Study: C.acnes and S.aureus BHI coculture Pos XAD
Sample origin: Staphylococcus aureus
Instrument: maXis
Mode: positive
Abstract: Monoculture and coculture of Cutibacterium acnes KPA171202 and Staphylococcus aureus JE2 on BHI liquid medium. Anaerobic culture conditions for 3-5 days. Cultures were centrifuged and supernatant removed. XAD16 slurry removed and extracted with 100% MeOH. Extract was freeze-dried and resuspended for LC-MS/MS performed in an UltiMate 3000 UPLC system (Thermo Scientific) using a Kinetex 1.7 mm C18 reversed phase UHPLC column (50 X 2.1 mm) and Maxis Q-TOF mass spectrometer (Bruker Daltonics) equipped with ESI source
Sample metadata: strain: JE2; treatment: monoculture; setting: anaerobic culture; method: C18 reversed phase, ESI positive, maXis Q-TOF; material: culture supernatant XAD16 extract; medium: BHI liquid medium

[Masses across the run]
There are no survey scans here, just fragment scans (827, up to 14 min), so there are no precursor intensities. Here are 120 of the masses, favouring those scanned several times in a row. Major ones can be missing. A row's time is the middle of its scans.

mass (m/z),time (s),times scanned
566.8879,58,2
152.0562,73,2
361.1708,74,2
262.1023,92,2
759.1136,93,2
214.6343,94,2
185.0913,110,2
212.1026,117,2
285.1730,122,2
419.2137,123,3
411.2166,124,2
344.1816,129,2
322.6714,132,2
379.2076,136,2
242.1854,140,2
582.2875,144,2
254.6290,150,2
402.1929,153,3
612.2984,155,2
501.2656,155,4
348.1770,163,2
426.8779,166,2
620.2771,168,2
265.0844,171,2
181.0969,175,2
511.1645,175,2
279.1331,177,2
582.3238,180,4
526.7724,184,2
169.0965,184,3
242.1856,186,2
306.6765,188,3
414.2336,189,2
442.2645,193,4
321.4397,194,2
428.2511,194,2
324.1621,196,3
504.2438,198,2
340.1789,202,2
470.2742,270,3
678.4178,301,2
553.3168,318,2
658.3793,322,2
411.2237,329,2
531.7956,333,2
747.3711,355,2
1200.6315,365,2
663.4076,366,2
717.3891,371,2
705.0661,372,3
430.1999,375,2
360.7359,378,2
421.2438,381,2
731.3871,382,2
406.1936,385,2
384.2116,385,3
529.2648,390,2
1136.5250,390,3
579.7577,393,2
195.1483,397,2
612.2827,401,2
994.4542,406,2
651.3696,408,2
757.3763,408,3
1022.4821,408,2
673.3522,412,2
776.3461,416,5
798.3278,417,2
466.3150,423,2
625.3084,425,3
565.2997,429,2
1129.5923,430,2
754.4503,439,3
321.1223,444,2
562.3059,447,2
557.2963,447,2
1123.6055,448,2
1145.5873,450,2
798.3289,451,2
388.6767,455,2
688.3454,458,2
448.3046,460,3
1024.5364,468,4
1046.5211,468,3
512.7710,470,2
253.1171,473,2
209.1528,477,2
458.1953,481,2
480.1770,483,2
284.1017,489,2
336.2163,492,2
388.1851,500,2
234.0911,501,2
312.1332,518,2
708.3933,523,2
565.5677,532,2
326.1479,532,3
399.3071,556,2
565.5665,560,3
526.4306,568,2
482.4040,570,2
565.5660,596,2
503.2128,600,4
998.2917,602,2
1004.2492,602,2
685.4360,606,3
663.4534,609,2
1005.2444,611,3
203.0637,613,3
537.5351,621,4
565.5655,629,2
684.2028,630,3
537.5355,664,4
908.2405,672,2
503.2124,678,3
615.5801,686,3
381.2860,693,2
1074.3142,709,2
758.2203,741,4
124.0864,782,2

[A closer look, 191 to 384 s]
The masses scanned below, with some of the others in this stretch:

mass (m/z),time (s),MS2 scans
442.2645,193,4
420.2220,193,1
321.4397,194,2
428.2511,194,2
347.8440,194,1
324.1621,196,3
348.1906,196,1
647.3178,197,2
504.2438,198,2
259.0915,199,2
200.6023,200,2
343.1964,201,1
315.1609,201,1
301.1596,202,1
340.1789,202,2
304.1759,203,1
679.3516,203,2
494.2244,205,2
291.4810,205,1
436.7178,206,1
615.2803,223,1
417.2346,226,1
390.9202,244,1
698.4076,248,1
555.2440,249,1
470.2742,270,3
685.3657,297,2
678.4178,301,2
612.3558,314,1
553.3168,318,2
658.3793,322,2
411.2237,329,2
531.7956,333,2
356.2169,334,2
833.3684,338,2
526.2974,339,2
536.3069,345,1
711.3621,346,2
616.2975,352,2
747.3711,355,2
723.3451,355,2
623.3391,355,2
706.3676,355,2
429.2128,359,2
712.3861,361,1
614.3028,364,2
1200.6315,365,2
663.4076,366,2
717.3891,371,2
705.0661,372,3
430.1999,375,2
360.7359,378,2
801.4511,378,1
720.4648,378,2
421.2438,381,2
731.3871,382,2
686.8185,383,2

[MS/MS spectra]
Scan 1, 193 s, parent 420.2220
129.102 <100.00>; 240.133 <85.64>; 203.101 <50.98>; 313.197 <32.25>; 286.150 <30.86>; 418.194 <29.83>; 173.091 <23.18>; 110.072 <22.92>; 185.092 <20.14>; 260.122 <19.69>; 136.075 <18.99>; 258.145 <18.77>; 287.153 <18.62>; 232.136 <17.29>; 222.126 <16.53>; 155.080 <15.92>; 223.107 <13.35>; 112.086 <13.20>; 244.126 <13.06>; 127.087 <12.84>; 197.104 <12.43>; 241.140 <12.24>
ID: Small ions: 173.091 C7H13N2O3+, 136.075 C8H10NO+, 112.086 C5H10N3+.

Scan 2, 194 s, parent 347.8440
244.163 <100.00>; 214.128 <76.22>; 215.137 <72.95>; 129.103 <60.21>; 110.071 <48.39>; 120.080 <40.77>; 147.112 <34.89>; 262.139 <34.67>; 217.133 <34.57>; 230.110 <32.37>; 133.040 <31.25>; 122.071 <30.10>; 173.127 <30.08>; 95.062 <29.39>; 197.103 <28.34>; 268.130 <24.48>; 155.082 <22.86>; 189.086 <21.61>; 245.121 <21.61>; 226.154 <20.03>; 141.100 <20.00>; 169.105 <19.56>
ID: Small ions: 120.080 C8H10N+.

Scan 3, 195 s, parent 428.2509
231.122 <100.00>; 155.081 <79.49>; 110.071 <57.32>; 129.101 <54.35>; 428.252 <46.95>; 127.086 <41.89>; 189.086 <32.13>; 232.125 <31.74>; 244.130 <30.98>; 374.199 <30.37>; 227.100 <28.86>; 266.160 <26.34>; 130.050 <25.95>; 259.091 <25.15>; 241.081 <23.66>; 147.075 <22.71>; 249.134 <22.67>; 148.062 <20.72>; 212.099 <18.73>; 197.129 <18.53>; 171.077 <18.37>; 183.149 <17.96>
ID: Small ions: 147.075 C5H11N2O3+, 130.050 C5H8NO3+, 127.086 C6H11N2O+.

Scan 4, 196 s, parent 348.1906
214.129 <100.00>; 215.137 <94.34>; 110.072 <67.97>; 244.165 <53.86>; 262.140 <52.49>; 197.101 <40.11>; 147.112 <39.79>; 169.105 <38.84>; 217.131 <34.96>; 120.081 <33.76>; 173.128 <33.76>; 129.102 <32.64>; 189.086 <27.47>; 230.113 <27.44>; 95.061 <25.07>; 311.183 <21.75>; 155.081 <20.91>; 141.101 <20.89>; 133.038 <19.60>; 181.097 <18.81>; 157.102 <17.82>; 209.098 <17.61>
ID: Small ions: 147.112 C6H15N2O2+, 129.102 C6H13N2O+, 120.081 C8H10N+, 95.061 C5H7N2+.

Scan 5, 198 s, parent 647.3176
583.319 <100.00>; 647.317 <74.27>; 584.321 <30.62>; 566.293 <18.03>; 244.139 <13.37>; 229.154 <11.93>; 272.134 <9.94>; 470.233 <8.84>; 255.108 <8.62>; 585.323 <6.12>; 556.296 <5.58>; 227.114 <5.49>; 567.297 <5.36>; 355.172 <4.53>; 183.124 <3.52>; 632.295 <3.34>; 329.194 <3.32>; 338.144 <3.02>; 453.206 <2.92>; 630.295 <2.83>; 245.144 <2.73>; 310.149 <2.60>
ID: Best ion formula, uncertain: C26H47N8O9S+.

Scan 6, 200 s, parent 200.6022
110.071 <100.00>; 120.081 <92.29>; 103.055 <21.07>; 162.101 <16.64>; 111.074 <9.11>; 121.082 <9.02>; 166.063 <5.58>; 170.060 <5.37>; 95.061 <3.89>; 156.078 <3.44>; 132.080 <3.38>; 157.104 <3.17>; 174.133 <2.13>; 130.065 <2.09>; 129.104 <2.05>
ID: No annotation.

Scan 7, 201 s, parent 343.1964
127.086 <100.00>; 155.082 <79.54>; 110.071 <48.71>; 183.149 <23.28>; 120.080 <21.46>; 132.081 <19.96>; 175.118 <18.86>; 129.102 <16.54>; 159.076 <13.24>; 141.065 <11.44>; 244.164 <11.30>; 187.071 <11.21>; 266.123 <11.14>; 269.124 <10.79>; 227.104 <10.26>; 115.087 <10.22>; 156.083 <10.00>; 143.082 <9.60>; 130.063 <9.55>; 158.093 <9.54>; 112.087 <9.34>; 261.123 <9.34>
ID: Ion C15H27N4O5+, likely [M+H]+ of C15H26N4O5; structure open. Estimated probability 0.96. Likely class: Polypeptides.
Annotated peaks:
  110.071 = C5H8N3+
  112.087 = C5H10N3+
  115.087 = C5H11N2O+
  120.080 = C8H10N+
  127.086 = C6H11N2O+
  129.102 = C6H13N2O+
  132.081 = C9H10N+
  141.065 = C6H9N2O2+
  155.082 = C7H11N2O2+
  159.076 = C6H11N2O3+
  175.118 = C6H15N4O2+
  183.149 = C10H19N2O+
  187.071 = C7H11N2O4+
  227.104 = C13H13N3O+•
  244.164 = C11H22N3O3+ (loss of C4H5NO2)
  261.123 = C14H17N2O3+
  269.124 = C11H17N4O4+ (loss of C4H10O)

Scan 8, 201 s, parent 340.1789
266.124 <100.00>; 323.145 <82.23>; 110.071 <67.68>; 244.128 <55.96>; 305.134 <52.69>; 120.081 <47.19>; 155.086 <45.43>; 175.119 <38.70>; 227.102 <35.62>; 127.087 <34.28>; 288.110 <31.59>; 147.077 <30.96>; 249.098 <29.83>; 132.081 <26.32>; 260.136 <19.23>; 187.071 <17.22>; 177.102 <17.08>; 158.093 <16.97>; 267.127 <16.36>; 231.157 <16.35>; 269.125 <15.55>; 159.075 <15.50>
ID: Small ions: 132.081 C9H10N+, 127.087 C6H11N2O+, 120.081 C8H10N+.

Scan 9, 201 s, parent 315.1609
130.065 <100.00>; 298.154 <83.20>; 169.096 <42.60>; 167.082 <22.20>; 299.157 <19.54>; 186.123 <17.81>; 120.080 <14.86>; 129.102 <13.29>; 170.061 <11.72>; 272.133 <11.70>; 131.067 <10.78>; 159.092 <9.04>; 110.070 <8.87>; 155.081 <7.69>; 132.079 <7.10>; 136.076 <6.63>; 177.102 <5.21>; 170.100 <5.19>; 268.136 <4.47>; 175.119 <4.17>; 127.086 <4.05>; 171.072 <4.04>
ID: Small ions: 132.079 C9H10N+, 130.065 C9H8N+, 120.080 C8H10N+, 110.070 C5H8N3+.

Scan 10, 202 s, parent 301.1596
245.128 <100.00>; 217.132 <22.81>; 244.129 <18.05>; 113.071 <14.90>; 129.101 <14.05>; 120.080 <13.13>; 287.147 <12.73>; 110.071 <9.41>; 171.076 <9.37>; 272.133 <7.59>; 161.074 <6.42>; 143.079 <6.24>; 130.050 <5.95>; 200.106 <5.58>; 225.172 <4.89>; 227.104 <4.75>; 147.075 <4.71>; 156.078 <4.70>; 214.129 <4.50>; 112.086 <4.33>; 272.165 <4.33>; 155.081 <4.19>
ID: Small ions: 110.071 C5H8N3+.

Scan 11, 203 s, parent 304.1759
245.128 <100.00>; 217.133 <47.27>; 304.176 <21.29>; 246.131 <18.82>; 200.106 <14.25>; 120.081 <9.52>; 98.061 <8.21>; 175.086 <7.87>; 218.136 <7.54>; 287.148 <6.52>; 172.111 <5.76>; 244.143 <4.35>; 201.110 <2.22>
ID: [M+H]+ of C15H21N5O2; probably N=C(N)NCCCC1NC(=O)C(Cc2ccccc2)NC1=O or a near isomer. Estimated probability 0.75. Likely class: Carboxylic acids and derivatives.
Annotated peaks:
  120.081 = C8H10N+
  172.111 = C12H14N+
  175.086 = C10H11N2O+
  200.106 = C13H14NO+
  217.133 = C13H17N2O+ (loss of C2H5N3O)
  244.143 = C14H18N3O+ (loss of CH4N2O)
  245.128 = C14H17N2O2+ (loss of CH5N3)
  287.148 = C15H19N4O2+ (loss of NH3)
  304.176 = C15H22N5O2+ precursor

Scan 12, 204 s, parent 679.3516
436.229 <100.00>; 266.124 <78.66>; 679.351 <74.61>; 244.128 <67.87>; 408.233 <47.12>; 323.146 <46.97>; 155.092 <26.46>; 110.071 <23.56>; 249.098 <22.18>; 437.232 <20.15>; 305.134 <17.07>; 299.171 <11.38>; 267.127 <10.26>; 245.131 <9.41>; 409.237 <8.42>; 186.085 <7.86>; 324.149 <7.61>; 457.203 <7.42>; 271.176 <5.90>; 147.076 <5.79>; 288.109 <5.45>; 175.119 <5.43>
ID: Ion C29H47N10O9+, likely [M+H]+ of C29H46N10O9; structure open. Estimated probability 0.99. Likely class: Polypeptides.
Candidates for C29H46N10O9 [M+H]+, with the chance of each:
  CC(C)CC(NC(=O)CNC(=O)C(CCC(N)=O)NC(=O)C(N)Cc1cnc[nH]1)C(=O)N1CCCC1C(=O)NC(CCC(N)=O)C(=O)O: 0.46
  CCC(C)C(NC(=O)CNC(=O)C(CCC(N)=O)NC(=O)C(N)Cc1cnc[nH]1)C(=O)N1CCCC1C(=O)NC(CCC(N)=O)C(=O)O (in silico): 0.05
  none of these: 0.49
Annotated peaks:
  110.071 = C5H8N3+
  147.076 = C5H11N2O3+
  155.092 = C6H11N4O+
  175.119 = C6H15N4O2+
  266.124 = C11H16N5O3+
  271.176 = C12H23N4O3+
  679.351 = C29H47N10O9+ precursor

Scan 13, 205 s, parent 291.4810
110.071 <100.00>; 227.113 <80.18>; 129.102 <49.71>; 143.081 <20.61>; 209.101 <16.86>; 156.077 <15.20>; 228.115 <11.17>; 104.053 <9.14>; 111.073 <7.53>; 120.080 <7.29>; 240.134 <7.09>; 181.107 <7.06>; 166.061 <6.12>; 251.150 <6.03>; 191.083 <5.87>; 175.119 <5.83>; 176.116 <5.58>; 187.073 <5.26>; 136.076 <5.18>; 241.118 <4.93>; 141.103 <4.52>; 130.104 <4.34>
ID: No annotation.

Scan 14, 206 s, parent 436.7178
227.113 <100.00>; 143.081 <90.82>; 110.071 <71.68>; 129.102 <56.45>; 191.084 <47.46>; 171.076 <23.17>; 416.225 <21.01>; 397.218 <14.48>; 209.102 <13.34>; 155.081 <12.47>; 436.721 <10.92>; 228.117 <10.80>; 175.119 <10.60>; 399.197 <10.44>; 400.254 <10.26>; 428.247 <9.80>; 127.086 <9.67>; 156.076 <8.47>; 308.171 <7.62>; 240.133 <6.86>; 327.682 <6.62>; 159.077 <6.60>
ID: Small ions: 171.076 C7H11N2O3+, 143.081 C6H11N2O2+, 129.102 C6H13N2O+, 127.086 C6H11N2O+.

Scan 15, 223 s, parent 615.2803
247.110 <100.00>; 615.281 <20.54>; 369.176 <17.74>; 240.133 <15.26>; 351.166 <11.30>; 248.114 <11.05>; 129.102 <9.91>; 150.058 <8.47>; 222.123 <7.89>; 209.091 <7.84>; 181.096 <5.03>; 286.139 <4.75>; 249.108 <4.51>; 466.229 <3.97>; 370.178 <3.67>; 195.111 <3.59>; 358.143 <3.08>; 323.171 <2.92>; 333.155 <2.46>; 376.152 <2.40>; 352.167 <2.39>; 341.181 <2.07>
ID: Ion C26H43N6O9S+, likely [M+H]+ of C26H42N6O9S; structure open. Estimated probability 0.94. Likely class: Polypeptides.
Candidates for C26H42N6O9S [M+H]+, with the chance of each:
  CSCCC(NC(=O)C1CCCN1C(=O)C(CCC(=O)O)NC(=O)C(CCCCN)NC(=O)C1CCC(=O)N1)C(=O)O (in silico): 0.23
  none of these: 0.77
Annotated peaks:
  129.102 = C6H13N2O+
  150.058 = C5H12NO2S+
  181.096 = C9H13N2O2+
  209.091 = C10H13N2O3+
  222.123 = C11H16N3O2+
  240.133 = C11H18N3O3+
  286.139 = C12H20N3O5+
  351.166 = C16H23N4O5+
  369.176 = C16H25N4O6+
  615.281 = C26H43N6O9S+ precursor

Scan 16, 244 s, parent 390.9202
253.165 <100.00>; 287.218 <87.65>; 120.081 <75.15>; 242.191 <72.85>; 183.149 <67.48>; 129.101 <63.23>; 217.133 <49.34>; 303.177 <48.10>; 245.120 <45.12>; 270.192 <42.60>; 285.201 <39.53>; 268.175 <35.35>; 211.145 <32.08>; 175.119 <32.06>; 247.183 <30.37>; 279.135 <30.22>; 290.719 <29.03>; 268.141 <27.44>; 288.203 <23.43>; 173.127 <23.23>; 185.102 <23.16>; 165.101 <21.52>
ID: Small ions: 165.101 C9H13N2O+, 120.081 C8H10N+.

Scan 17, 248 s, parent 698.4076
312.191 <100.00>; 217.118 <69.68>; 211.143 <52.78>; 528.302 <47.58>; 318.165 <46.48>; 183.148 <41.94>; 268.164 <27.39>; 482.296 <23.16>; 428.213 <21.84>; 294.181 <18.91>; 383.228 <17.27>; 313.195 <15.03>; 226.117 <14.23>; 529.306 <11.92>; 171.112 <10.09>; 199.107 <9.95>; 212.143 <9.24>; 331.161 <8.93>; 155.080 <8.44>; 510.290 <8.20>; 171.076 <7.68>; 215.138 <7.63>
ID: Ion C32H56N7O10+, likely [M+H]+ of C32H55N7O10; structure open. Estimated probability 0.97. Likely class: Polypeptides.
Annotated peaks:
  155.080 = C7H11N2O2+
  171.076 = C7H11N2O3+
  171.112 = C8H15N2O2+
  183.148 = C10H19N2O+
  199.107 = C9H15N2O3+
  211.143 = C11H19N2O2+
  212.143 = C15H18N+
  215.138 = C10H19N2O3+
  226.117 = C10H16N3O3+
  268.164 = C13H22N3O3+
  294.181 = C15H24N3O3+
  383.228 = C18H31N4O5+
  428.213 = C18H30N5O7+
  510.290 = C24H40N5O7+

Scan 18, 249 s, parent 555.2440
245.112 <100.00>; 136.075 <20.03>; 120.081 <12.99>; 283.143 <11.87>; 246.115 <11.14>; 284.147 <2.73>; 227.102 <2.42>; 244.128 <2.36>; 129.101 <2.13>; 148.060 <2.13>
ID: The ion is C28H35N4O8+. Estimated probability 1.00. Likely class: Polypeptides.
Annotated peaks:
  120.081 = C8H10N+
  136.075 = C8H10NO+
  245.112 = C10H17N2O5+
  283.143 = C17H19N2O2+

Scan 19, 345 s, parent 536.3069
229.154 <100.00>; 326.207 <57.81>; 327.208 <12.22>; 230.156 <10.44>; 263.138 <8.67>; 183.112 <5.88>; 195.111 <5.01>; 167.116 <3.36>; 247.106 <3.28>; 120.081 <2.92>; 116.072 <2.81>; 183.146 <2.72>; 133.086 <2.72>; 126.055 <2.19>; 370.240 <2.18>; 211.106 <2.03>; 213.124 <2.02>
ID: Ion C26H42N5O7+, likely [M+H]+ of C26H41N5O7; structure open. Estimated probability 0.97. Likely class: Polypeptides.
Candidates for C26H41N5O7 [M+H]+, with the chance of each:
  CCC(C)C(NC(=O)C1CCCN1C(=O)C1CCCN1C(=O)C(NC(=O)C1CCC(=O)N1)C(C)C)C(=O)O (in silico): 0.10
  CC(C)CC(NC(=O)C1CCCN1C(=O)C1CCCN1C(=O)C(NC(=O)C1CCC(=O)N1)C(C)C)C(=O)O (in silico): 0.06
  none of these: 0.84
Annotated peaks:
  183.112 = C9H15N2O2+
  195.111 = C10H15N2O2+
  229.154 = C11H21N2O3+
  263.138 = C14H19N2O3+
  326.207 = C16H28N3O4+

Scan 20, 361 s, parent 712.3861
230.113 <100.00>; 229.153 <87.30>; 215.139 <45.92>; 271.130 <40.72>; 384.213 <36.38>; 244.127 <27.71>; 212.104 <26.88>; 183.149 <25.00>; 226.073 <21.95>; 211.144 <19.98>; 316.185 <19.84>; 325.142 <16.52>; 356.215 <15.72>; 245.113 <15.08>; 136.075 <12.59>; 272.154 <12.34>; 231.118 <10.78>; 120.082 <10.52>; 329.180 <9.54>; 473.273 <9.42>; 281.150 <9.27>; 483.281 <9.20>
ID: Level 4: C39H47F2N9O2 | [M+H]+.
Annotated peaks:
  120.082 = C5H11FNO+
  183.149 = C10H19N2O+
  211.144 = C11H19N2O2+
  212.104 = C7H11FN7+
  215.139 = C8H16FN6+
  226.073 = C8H9FN5O2+
  230.113 = C10H12N7+
  244.127 = C13H18F2O2+•
  272.154 = C16H19FN3+
  325.142 = C21H17N4+
  356.215 = C23H28F2N+

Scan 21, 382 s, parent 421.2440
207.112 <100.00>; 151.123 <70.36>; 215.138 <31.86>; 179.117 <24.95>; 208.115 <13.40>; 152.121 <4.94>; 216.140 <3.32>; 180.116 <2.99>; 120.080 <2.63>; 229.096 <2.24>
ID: Ion C21H33N4O5+, likely [M+H]+ of C21H32N4O5; structure open. Estimated probability 0.82. Likely class: Carboxylic acids and derivatives.
Annotated peaks:
  151.123 = C9H15N2+
  179.117 = C10H15N2O+
  207.112 = C11H15N2O2+
  215.138 = C10H19N2O3+

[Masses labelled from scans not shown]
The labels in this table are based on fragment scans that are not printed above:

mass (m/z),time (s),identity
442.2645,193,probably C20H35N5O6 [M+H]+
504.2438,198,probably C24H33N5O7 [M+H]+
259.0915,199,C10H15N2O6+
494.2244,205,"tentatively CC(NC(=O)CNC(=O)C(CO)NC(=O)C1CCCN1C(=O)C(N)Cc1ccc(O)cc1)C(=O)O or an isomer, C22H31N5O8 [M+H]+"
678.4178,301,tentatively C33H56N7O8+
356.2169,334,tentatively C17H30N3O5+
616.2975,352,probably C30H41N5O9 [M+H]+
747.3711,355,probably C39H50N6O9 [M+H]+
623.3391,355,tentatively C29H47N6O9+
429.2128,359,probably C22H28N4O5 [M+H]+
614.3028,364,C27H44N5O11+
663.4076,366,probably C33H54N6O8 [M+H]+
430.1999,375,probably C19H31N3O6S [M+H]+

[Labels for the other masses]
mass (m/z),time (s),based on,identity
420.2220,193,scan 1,unassigned
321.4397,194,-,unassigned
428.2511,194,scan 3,unassigned
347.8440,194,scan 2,unassigned
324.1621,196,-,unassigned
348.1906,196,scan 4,unassigned
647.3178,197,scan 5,tentatively C26H47N8O9S+
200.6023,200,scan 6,unassigned
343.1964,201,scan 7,probably C15H26N4O5 [M+H]+
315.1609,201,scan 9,unassigned
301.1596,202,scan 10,unassigned
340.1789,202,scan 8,unassigned
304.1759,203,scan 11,"likely N=C(N)NCCCC1NC(=O)C(Cc2ccccc2)NC1=O or an isomer, C15H21N5O2 [M+H]+"
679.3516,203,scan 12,probably C29H46N10O9 [M+H]+
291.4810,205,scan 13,unassigned
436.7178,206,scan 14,unassigned
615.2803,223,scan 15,probably C26H42N6O9S [M+H]+
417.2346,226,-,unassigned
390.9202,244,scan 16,unassigned
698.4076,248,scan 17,probably C32H55N7O10 [M+H]+
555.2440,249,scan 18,C28H35N4O8+
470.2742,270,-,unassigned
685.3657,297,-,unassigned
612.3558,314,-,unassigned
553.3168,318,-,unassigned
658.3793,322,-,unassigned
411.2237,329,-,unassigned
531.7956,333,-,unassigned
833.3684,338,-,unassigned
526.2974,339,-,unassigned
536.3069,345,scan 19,probably C26H41N5O7 [M+H]+
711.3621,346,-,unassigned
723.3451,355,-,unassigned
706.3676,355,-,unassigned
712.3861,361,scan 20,probably C39H47F2N9O2 [M+H]+
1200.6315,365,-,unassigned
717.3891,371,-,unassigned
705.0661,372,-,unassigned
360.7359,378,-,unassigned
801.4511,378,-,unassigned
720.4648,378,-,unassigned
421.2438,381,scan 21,probably C21H32N4O5 [M+H]+
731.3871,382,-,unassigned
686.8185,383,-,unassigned